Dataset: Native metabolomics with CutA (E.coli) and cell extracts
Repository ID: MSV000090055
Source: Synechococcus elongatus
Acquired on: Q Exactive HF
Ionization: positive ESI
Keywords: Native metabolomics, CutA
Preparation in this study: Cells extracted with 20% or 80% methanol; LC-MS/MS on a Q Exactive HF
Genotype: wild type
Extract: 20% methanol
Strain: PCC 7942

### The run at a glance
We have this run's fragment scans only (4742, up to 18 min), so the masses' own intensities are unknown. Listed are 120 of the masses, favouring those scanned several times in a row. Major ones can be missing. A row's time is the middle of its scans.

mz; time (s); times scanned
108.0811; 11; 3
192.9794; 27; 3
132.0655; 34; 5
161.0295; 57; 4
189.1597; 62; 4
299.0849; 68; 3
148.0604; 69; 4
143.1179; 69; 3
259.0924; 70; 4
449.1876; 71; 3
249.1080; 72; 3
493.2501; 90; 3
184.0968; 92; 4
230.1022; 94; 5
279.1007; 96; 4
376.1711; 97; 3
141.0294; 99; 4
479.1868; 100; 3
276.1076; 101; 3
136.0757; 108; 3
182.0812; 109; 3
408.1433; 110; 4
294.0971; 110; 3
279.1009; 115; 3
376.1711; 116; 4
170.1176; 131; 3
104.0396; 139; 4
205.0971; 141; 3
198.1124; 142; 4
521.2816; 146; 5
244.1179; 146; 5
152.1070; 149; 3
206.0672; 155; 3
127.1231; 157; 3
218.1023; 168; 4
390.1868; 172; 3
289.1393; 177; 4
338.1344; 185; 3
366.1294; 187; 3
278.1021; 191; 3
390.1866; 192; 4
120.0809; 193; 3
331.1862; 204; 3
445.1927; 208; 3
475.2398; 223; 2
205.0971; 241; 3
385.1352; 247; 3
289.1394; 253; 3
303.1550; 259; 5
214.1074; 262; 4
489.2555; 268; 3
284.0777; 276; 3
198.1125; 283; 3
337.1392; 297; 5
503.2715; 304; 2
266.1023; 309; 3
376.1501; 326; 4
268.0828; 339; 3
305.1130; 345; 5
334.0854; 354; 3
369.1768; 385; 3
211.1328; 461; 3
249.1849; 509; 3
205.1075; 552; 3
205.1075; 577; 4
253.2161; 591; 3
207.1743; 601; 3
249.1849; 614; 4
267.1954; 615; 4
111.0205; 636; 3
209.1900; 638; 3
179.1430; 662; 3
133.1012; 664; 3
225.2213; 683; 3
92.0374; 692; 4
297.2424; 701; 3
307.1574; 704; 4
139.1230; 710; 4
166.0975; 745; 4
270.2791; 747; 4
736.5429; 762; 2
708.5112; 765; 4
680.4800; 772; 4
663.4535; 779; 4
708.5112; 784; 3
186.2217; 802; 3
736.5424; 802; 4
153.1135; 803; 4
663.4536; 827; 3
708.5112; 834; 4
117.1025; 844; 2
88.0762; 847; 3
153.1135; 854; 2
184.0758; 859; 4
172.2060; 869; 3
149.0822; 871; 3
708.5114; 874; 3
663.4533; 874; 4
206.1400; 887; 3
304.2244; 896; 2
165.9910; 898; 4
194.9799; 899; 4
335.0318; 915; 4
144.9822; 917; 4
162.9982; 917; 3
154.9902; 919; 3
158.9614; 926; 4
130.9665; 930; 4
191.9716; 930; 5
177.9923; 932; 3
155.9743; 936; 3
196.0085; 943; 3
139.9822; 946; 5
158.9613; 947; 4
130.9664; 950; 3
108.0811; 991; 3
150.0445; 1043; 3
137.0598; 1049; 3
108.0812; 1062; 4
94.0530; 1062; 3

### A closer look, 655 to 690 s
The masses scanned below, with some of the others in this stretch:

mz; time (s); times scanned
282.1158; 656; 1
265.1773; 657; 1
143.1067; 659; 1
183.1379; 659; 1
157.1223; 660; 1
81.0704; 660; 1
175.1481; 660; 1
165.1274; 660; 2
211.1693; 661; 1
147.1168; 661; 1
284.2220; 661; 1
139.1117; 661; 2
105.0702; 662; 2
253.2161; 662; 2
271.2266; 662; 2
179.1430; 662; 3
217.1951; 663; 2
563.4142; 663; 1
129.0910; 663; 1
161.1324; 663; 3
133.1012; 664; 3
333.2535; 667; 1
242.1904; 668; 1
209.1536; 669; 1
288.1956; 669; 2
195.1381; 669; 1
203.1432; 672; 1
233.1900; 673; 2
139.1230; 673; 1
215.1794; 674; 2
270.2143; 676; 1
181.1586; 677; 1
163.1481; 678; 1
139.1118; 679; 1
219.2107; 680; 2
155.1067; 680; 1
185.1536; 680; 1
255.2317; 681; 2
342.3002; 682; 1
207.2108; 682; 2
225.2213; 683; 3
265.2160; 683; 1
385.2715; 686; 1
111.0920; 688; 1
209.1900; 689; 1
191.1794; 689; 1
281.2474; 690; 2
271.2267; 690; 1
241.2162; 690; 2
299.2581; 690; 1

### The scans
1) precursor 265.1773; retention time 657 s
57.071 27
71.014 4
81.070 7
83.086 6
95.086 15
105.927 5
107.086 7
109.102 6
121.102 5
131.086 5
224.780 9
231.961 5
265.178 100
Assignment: Low-mass fragments fit 95.086 C7H11+, 83.086 C6H11+, 81.070 C6H9+.

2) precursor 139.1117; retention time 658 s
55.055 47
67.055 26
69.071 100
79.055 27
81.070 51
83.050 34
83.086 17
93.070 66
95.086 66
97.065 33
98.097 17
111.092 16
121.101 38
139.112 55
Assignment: Ion formula C9H15O+; adduct and structure open. Confidence 1.00.
Peak formulas, by exact mass: 139.112 = precursor; 121.101 = C9H13+ (loss of H2O); 97.065 = C6H9O+ (loss of C3H6); 95.086 = C7H11+ (loss of C2H4O); 93.070 = C7H9+ (loss of C2H6O); 83.086 = C6H11+ (loss of C3H4O); 83.050 = C5H7O+ (loss of C4H8); 81.070 = C6H9+ (loss of C3H6O); 79.055 = C6H7+ (loss of C3H8O); 69.071 = C5H9+ (loss of C4H6O); 67.055 = C5H7+ (loss of C4H8O); 55.055 = C4H7+ (loss of C5H8O)

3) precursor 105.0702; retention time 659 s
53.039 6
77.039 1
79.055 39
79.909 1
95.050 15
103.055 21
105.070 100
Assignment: Ion formula C8H9+; adduct and structure open. Confidence 1.00.
Peak formulas, by exact mass: 105.070 = precursor; 79.055 = C6H7+ (loss of C2H2); 53.039 = C4H5+ (loss of C4H4)

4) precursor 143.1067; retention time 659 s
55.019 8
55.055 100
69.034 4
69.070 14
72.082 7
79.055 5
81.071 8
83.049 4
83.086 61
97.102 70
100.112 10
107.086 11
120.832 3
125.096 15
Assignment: [M+H]+ of C8H14O2; a weak lead is gamma-Octanolactone, CCCCC1CCC(=O)O1 or something close to it. Confidence 0.66. Likely class: Lactones.
Chance of each structure for C8H14O2 [M+H]+: gamma-Octanolactone, CCCCC1CCC(=O)O1 (0.49); CCCC1CCCC(=O)O1 (0.17); something else (0.34)
Peak formulas, by exact mass: 125.096 = C8H13O+ (loss of H2O); 107.086 = C8H11+ (loss of 2 H2O); 97.102 = C7H13+ (loss of CH2O2); 83.086 = C6H11+ (loss of C2H4O2); 81.071 = C6H9+ (loss of C2H6O2); 79.055 = C6H7+; 69.070 = C5H9+ (loss of C3H6O2); 69.034 = C4H5O+ (loss of C4H10O); 55.055 = C4H7+ (loss of C4H8O2); 55.019 = C3H3O+ (loss of C5H12O)

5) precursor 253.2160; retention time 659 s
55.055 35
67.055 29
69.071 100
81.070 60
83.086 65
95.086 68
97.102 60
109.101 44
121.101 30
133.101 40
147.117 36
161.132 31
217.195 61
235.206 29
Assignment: Ion formula C16H29O2+; adduct and structure open. Confidence 1.00. Likely class: Fatty Acyls.
Peak formulas, by exact mass: 235.206 = C16H27O+ (loss of H2O); 217.195 = C16H25+ (loss of 2 H2O); 133.101 = C10H13+; 121.101 = C9H13+; 109.101 = C8H13+; 97.102 = C7H13+; 95.086 = C7H11+; 83.086 = C6H11+; 81.070 = C6H9+; 69.071 = C5H9+; 67.055 = C5H7+; 55.055 = C4H7+

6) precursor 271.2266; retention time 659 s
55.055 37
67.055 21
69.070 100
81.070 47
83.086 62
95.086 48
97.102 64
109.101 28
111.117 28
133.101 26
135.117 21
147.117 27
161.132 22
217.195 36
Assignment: Ion formula C16H31O3+; adduct and structure open. Confidence 1.00. Likely class: Fatty Acyls.
Peak formulas, by exact mass: 217.195 = C16H25+ (loss of 3 H2O); 147.117 = C11H15+; 135.117 = C10H15+; 133.101 = C10H13+; 111.117 = C8H15+; 109.101 = C8H13+; 97.102 = C7H13+; 95.086 = C7H11+; 83.086 = C6H11+; 81.070 = C6H9+; 69.070 = C5H9+; 67.055 = C5H7+; 55.055 = C4H7+

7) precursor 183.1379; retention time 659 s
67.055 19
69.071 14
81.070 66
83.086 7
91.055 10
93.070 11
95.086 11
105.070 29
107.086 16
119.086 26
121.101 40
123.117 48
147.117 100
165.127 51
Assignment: Ion formula C11H19O2+; adduct and structure open. Confidence 1.00.
Peak formulas, by exact mass: 165.127 = C11H17O+ (loss of H2O); 147.117 = C11H15+ (loss of 2 H2O); 123.117 = C9H15+ (loss of C2H4O2); 121.101 = C9H13+ (loss of C2H6O2); 119.086 = C9H11+; 107.086 = C8H11+ (loss of C3H8O2); 105.070 = C8H9+; 95.086 = C7H11+ (loss of C4H8O2); 93.070 = C7H9+ (loss of C4H10O2); 91.055 = C7H7+; 83.086 = C6H11+; 81.070 = C6H9+; 69.071 = C5H9+; 67.055 = C5H7+

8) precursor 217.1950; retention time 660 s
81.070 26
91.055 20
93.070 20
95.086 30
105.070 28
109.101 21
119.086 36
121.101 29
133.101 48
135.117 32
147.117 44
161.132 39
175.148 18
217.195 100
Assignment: Ion formula C16H25+; adduct and structure open. Confidence 1.00.
Peak formulas, by exact mass: 217.195 = precursor; 175.148 = C13H19+ (loss of C3H6); 161.132 = C12H17+ (loss of C4H8); 147.117 = C11H15+ (loss of C5H10); 135.117 = C10H15+ (loss of C6H10); 133.101 = C10H13+ (loss of C6H12); 121.101 = C9H13+ (loss of C7H12); 119.086 = C9H11+ (loss of C7H14); 109.101 = C8H13+; 105.070 = C8H9+; 95.086 = C7H11+; 93.070 = C7H9+; 91.055 = C7H7+; 81.070 = C6H9+

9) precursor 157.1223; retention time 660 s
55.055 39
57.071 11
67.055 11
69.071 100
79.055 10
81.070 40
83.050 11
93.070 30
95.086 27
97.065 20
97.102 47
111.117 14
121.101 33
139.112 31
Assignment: [M+H]+ of C9H16O2; a weak lead is Delta-nonalactone, CCCCC1CCCC(=O)O1 or something close to it. Confidence 0.50. Likely class: Lactones.
Chance of each structure for C9H16O2 [M+H]+: Delta-nonalactone, CCCCC1CCCC(=O)O1 (0.28); -Nonanolactone, CCCCCC1CCC(=O)O1 (0.14); 3-Methyl-4-octanolide, CCCCC1OC(=O)CC1C (0.05); 4-Hydroxynonenal, CCCCCC(O)C=CC=O (0.03); something else (0.50)
Peak formulas, by exact mass: 139.112 = C9H15O+ (loss of H2O); 121.101 = C9H13+ (loss of 2 H2O); 111.117 = C8H15+ (loss of CH2O2); 97.102 = C7H13+ (loss of C2H4O2); 97.065 = C6H9O+ (loss of C3H8O); 95.086 = C7H11+ (loss of C2H6O2); 93.070 = C7H9+; 83.050 = C5H7O+ (loss of C4H10O); 81.070 = C6H9+ (loss of C3H8O2); 79.055 = C6H7+; 69.071 = C5H9+ (loss of C4H8O2); 67.055 = C5H7+ (loss of C4H10O2); 57.071 = C4H9+; 55.055 = C4H7+

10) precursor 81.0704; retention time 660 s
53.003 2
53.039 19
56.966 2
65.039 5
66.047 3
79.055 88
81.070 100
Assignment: Losses from the precursor: C2H4 to 53.039. Low-mass fragments fit 79.055 C6H7+.

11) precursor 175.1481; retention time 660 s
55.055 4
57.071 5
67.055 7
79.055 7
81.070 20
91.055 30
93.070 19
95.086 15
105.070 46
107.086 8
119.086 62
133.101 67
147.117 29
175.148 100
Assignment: Ion formula C13H19+; adduct and structure open. May be an in-source fragment. Confidence 1.00.
Peak formulas, by exact mass: 175.148 = precursor; 147.117 = C11H15+ (loss of C2H4); 133.101 = C10H13+ (loss of C3H6); 119.086 = C9H11+ (loss of C4H8); 107.086 = C8H11+ (loss of C5H8); 105.070 = C8H9+ (loss of C5H10); 95.086 = C7H11+ (loss of C6H8); 93.070 = C7H9+ (loss of C6H10); 91.055 = C7H7+ (loss of C6H12); 81.070 = C6H9+ (loss of C7H10); 79.055 = C6H7+ (loss of C7H12); 67.055 = C5H7+; 57.071 = C4H9+; 55.055 = C4H7+

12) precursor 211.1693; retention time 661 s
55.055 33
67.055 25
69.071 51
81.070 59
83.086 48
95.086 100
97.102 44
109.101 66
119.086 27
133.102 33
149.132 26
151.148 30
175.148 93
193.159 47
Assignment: Probably FA 13:1;O, C13H24O3, as [M+H-H2O]+. Confidence 0.74.
Peak formulas, by exact mass: 193.159 = C13H21O+ (loss of H2O); 175.148 = C13H19+ (loss of 2 H2O); 151.148 = C11H19+ (loss of C2H4O2); 149.132 = C11H17+ (loss of C2H6O2); 133.102 = C10H13+; 109.101 = C8H13+; 97.102 = C7H13+; 95.086 = C7H11+; 83.086 = C6H11+; 81.070 = C6H9+; 69.071 = C5H9+; 67.055 = C5H7+; 55.055 = C4H7+

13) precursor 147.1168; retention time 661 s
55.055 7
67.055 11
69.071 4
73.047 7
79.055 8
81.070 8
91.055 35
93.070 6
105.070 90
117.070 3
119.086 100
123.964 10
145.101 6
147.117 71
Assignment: Ion formula C11H15+; adduct and structure open. Confidence 1.00.
Peak formulas, by exact mass: 147.117 = precursor; 119.086 = C9H11+ (loss of C2H4); 105.070 = C8H9+ (loss of C3H6); 93.070 = C7H9+ (loss of C4H6); 91.055 = C7H7+ (loss of C4H8); 81.070 = C6H9+ (loss of C5H6); 79.055 = C6H7+ (loss of C5H8); 67.055 = C5H7+ (loss of C6H8); 55.055 = C4H7+ (loss of C7H8)

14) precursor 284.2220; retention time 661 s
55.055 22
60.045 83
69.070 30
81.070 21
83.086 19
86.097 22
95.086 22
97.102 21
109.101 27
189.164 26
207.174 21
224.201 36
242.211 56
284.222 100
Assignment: Ion formula C16H30NO3+; adduct and structure open. Confidence 0.99.
Peak formulas, by exact mass: 284.222 = precursor; 242.211 = C14H28NO2+ (loss of C2H2O); 224.201 = C14H26NO+ (loss of C2H4O2); 207.174 = C14H23O+ (loss of C2H7NO2); 189.164 = C14H21+; 109.101 = C8H13+; 97.102 = C7H13+; 95.086 = C7H11+; 86.097 = C5H12N+; 83.086 = C6H11+; 81.070 = C6H9+; 69.070 = C5H9+; 60.045 = C2H6NO+; 55.055 = C4H7+

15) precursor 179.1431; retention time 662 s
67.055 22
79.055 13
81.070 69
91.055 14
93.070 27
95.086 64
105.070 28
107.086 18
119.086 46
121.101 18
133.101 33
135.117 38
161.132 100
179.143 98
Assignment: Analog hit: 12-Hydroxy lauric acid | O=C(O)CCCCCCCCCCCO | [M+H-2H2O]+ | delta -2.0157 | -H2. (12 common, 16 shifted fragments) That gives C12H19O+. The scaffold is a hypothesis.
Peak formulas, by exact mass: 179.143 = precursor; 161.132 = C12H17+ (loss of H2O); 135.117 = C10H15+ (loss of C2H4O); 133.101 = C10H13+ (loss of C2H6O); 121.101 = C9H13+ (loss of C3H6O); 119.086 = C9H11+ (loss of C3H8O); 107.086 = C8H11+ (loss of C4H8O); 105.070 = C8H9+ (loss of C4H10O); 95.086 = C7H11+ (loss of C5H8O); 93.070 = C7H9+ (loss of C5H10O); 91.055 = C7H7+ (loss of C5H12O); 81.070 = C6H9+ (loss of C6H10O); 79.055 = C6H7+; 67.055 = C5H7+

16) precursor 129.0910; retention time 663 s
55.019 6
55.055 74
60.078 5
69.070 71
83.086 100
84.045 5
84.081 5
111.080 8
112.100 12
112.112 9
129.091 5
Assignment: Likely formula C7H12O2 ([M+H]+, ion C7H13O2+). Confidence 0.93. Likely class: Lactones.
Chance of each structure for C7H12O2 [M+H]+: CCC1CCCC(=O)O1 (0.04); 4-butan-2-yloxetan-2-one, CCC(C)C1CC(=O)O1 (0.04); CC1CCC(=O)OC1C (0.04); something else (0.88)
Peak formulas, by exact mass: 129.091 = precursor; 111.080 = C7H11O+ (loss of H2O); 83.086 = C6H11+ (loss of CH2O2); 69.070 = C5H9+ (loss of C2H4O2); 55.055 = C4H7+ (loss of C3H6O2); 55.019 = C3H3O+ (loss of C4H10O)

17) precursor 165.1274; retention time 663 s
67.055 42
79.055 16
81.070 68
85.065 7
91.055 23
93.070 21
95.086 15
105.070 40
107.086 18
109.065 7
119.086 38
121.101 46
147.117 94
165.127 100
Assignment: Ion formula C11H17O+; adduct and structure open. Confidence 1.00. Likely class: Organooxygen compounds.
Peak formulas, by exact mass: 165.127 = precursor; 147.117 = C11H15+ (loss of H2O); 121.101 = C9H13+ (loss of C2H4O); 119.086 = C9H11+ (loss of C2H6O); 109.065 = C7H9O+ (loss of C4H8); 107.086 = C8H11+ (loss of C3H6O); 105.070 = C8H9+ (loss of C3H8O); 95.086 = C7H11+ (loss of C4H6O); 93.070 = C7H9+ (loss of C4H8O); 91.055 = C7H7+ (loss of C4H10O); 85.065 = C5H9O+ (loss of C6H8); 81.070 = C6H9+ (loss of C5H8O); 79.055 = C6H7+ (loss of C5H10O); 67.055 = C5H7+ (loss of C6H10O)

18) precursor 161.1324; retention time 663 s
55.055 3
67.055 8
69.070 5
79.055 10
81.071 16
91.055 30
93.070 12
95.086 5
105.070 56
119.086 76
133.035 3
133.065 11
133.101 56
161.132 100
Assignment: Ion formula C12H17+; adduct and structure open. Confidence 0.99.
Peak formulas, by exact mass: 161.132 = precursor; 133.101 = C10H13+ (loss of C2H4); 119.086 = C9H11+ (loss of C3H6); 105.070 = C8H9+ (loss of C4H8); 95.086 = C7H11+ (loss of C5H6); 93.070 = C7H9+ (loss of C5H8); 91.055 = C7H7+ (loss of C5H10); 81.071 = C6H9+ (loss of C6H8); 79.055 = C6H7+ (loss of C6H10); 69.070 = C5H9+ (loss of C7H8); 67.055 = C5H7+ (loss of C7H10)

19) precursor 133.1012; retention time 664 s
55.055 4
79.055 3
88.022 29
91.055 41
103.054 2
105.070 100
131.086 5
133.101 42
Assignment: Ion formula C10H13+; adduct and structure open. Confidence 1.00. Likely class: Benzene and substituted derivatives.
Peak formulas, by exact mass: 133.101 = precursor; 105.070 = C8H9+ (loss of C2H4); 91.055 = C7H7+ (loss of C3H6)

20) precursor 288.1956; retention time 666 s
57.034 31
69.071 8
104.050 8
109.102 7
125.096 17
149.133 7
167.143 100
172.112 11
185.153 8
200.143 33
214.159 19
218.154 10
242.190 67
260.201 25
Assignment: Ion formula C18H26NO2+; adduct and structure open. Confidence 0.99.
Peak formulas, by exact mass: 260.201 = C17H26NO+ (loss of CO); 242.190 = C17H24N+ (loss of CH2O2); 218.154 = C14H20NO+ (loss of C4H6O); 214.159 = C15H20N+ (loss of C3H6O2); 200.143 = C14H18N+ (loss of C4H8O2); 185.153 = C11H21O2+; 172.112 = C12H14N+; 167.143 = C11H19O+; 149.133 = C11H17+; 125.096 = C8H13O+; 109.102 = C8H13+; 104.050 = C7H6N+; 69.071 = C5H9+; 57.034 = C3H5O+

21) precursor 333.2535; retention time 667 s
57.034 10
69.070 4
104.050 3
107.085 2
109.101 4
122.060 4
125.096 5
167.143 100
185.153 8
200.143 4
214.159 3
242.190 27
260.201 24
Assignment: Ion C20H33N2O2+; neutral C20H32N2O2, RDBE 6; structure open.
Peak formulas, by exact mass: 260.201 = C17H26NO+ (loss of C3H7NO); 242.190 = C17H24N+ (loss of C3H9NO2); 185.153 = C11H21O2+; 167.143 = C11H19O+; 125.096 = C8H13O+; 122.060 = C7H8NO+; 69.070 = C5H9+; 57.034 = C3H5O+

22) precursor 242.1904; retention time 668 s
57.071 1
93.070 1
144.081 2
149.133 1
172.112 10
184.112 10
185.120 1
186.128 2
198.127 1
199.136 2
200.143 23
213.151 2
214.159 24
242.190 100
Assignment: Ion formula C17H24N+; adduct and structure open. Confidence 0.99.
Peak formulas, by exact mass: 242.190 = precursor; 214.159 = C15H20N+ (loss of C2H4); 200.143 = C14H18N+ (loss of C3H6); 198.127 = C14H16N+ (loss of C3H8); 186.128 = C13H16N+ (loss of C4H8); 184.112 = C13H14N+ (loss of C4H10); 172.112 = C12H14N+ (loss of C5H10); 144.081 = C10H10N+ (loss of C7H14)

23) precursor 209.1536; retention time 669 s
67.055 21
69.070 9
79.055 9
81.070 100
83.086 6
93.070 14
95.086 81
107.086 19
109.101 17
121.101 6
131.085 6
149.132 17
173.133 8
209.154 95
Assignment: Ion formula C13H21O2+; adduct and structure open. Confidence 1.00.
Peak formulas, by exact mass: 209.154 = precursor; 173.133 = C13H17+ (loss of 2 H2O); 149.132 = C11H17+ (loss of C2H4O2); 131.085 = C10H11+; 121.101 = C9H13+ (loss of C4H8O2); 109.101 = C8H13+; 107.086 = C8H11+; 95.086 = C7H11+; 93.070 = C7H9+; 83.086 = C6H11+; 81.070 = C6H9+; 79.055 = C6H7+; 69.070 = C5H9+; 67.055 = C5H7+

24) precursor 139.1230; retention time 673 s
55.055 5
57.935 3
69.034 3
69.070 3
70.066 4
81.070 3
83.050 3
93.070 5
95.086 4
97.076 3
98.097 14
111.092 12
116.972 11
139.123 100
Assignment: Tentative composition C8H15N2+. Confidence 0.60.
Peak formulas, by exact mass: 139.123 = precursor; 111.092 = C6H11N2+ (loss of C2H4); 98.097 = C6H12N+ (loss of C2H3N); 97.076 = C5H9N2+ (loss of C3H6); 95.086 = C7H11+ (loss of CH4N2); 93.070 = C7H9+ (loss of CH6N2); 81.070 = C6H9+ (loss of C2H6N2); 70.066 = C4H8N+ (loss of C4H7N); 69.070 = C5H9+ (loss of C3H6N2); 55.055 = C4H7+ (loss of C4H8N2)

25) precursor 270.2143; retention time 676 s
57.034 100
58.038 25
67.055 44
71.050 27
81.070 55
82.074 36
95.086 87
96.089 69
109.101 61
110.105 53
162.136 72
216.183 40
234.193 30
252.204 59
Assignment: Losses from the precursor: H2O to 252.204, 2 H2O to 234.193, 3 H2O to 216.183.

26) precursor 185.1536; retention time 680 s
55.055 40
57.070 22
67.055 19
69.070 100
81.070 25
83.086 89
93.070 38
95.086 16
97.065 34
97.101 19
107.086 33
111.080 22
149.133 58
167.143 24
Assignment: Likely delta-Undecalactone, CCCCCCC1CCCC(=O)O1 or a close isomer (C11H20O2, [M+H]+). Confidence 0.79.
Chance of each structure: delta-Undecalactone, CCCCCCC1CCCC(=O)O1 as [M+H]+ (0.31); 11-hydroxyundecanoic acid, O=C(O)CCCCCCCCCCO as [M+H-H2O]+ (0.06); CCCCCCC1(C)CCC(=O)O1 as [M+H]+ (0.04); something else (0.59)
Peak formulas, by exact mass: 167.143 = C11H19O+ (loss of H2O); 149.133 = C11H17+ (loss of 2 H2O); 111.080 = C7H11O+ (loss of C4H10O); 107.086 = C8H11+; 97.101 = C7H13+ (loss of C4H8O2); 97.065 = C6H9O+ (loss of C5H12O); 95.086 = C7H11+ (loss of C4H10O2); 93.070 = C7H9+; 83.086 = C6H11+; 81.070 = C6H9+; 69.070 = C5H9+; 67.055 = C5H7+; 57.070 = C4H9+; 55.055 = C4H7+

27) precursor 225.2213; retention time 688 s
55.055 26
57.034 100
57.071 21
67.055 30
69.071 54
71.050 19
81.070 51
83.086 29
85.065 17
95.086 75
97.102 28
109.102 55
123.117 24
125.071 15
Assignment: Ion formula C15H29O+; adduct and structure open. Confidence 1.00.
Chance of each structure: Cyclopentadecanone, O=C1CCCCCCCCCCCCCC1 as [M+H]+ (0.11); 15-hydroxypentadecan-2-one, CC(=O)CCCCCCCCCCCCCO as [M+H-H2O]+ (0.08); 13-hydroxypentadecan-2-one, CCC(O)CCCCCCCCCCC(C)=O as [M+H-H2O]+ (0.05); something else (0.76)
Peak formulas, by exact mass: 123.117 = C9H15+; 109.102 = C8H13+; 97.102 = C7H13+; 95.086 = C7H11+; 85.065 = C5H9O+; 83.086 = C6H11+; 81.070 = C6H9+; 71.050 = C4H7O+; 69.071 = C5H9+; 67.055 = C5H7+; 57.071 = C4H9+; 57.034 = C3H5O+; 55.055 = C4H7+

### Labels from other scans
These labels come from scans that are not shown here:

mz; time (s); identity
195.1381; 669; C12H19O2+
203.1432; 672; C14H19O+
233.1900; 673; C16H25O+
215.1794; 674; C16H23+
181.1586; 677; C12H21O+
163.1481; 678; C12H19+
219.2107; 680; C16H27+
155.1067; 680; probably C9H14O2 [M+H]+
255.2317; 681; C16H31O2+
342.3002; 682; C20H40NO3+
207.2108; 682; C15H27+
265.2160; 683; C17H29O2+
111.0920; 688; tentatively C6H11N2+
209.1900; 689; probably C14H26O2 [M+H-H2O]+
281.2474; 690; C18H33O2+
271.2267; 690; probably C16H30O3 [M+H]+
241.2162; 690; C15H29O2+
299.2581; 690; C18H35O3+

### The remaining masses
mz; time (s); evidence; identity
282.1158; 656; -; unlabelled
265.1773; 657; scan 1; unlabelled
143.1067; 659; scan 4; tentatively gamma-Octanolactone or an isomer, C8H14O2 [M+H]+
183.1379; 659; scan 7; C11H19O2+
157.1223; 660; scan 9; tentatively Delta-nonalactone or an isomer, C9H16O2 [M+H]+
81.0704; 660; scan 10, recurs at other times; unlabelled (perhaps background, or a peak's tail)
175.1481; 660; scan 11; C13H19+
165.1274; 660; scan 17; C11H17O+
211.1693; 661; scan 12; likely FA 13:1;O, C13H24O3 [M+H-H2O]+
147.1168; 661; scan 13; C11H15+
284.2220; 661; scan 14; C16H30NO3+
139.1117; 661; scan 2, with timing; probably [M+H-H2O]+ of the molecule that gives 157.1223 (tentatively Delta-nonalactone or an isomer)
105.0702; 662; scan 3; C8H9+
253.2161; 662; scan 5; C16H29O2+
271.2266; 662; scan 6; C16H31O3+
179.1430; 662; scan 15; C12H19O+
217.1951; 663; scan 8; C16H25+
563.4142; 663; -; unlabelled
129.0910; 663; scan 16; probably C7H12O2 [M+H]+
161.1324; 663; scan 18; C12H17+
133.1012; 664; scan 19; C10H13+
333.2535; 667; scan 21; C20H33N2O2+
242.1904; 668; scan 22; C17H24N+
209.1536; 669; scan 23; C13H21O2+
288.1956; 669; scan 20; C18H26NO2+
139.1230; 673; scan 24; tentatively C8H15N2+
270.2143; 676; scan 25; unlabelled
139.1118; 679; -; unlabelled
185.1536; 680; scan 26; likely delta-Undecalactone or an isomer, C11H20O2 [M+H]+
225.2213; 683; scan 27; C15H29O+
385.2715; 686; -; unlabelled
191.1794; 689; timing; probably [M+H-2H2O]+ of the molecule that gives 209.1900 (C14H26O2)

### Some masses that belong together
- At 660 s, 2 masses probably come from one molecule, tentatively Delta-nonalactone or an isomer (C9H16O2): 157.1223 [M+H]+ and 139.1117 [M+H-H2O]+.
- At 689 s, 2 masses probably come from one molecule, C14H26O2: 209.1900 [M+H-H2O]+ and 191.1794 [M+H-2H2O]+.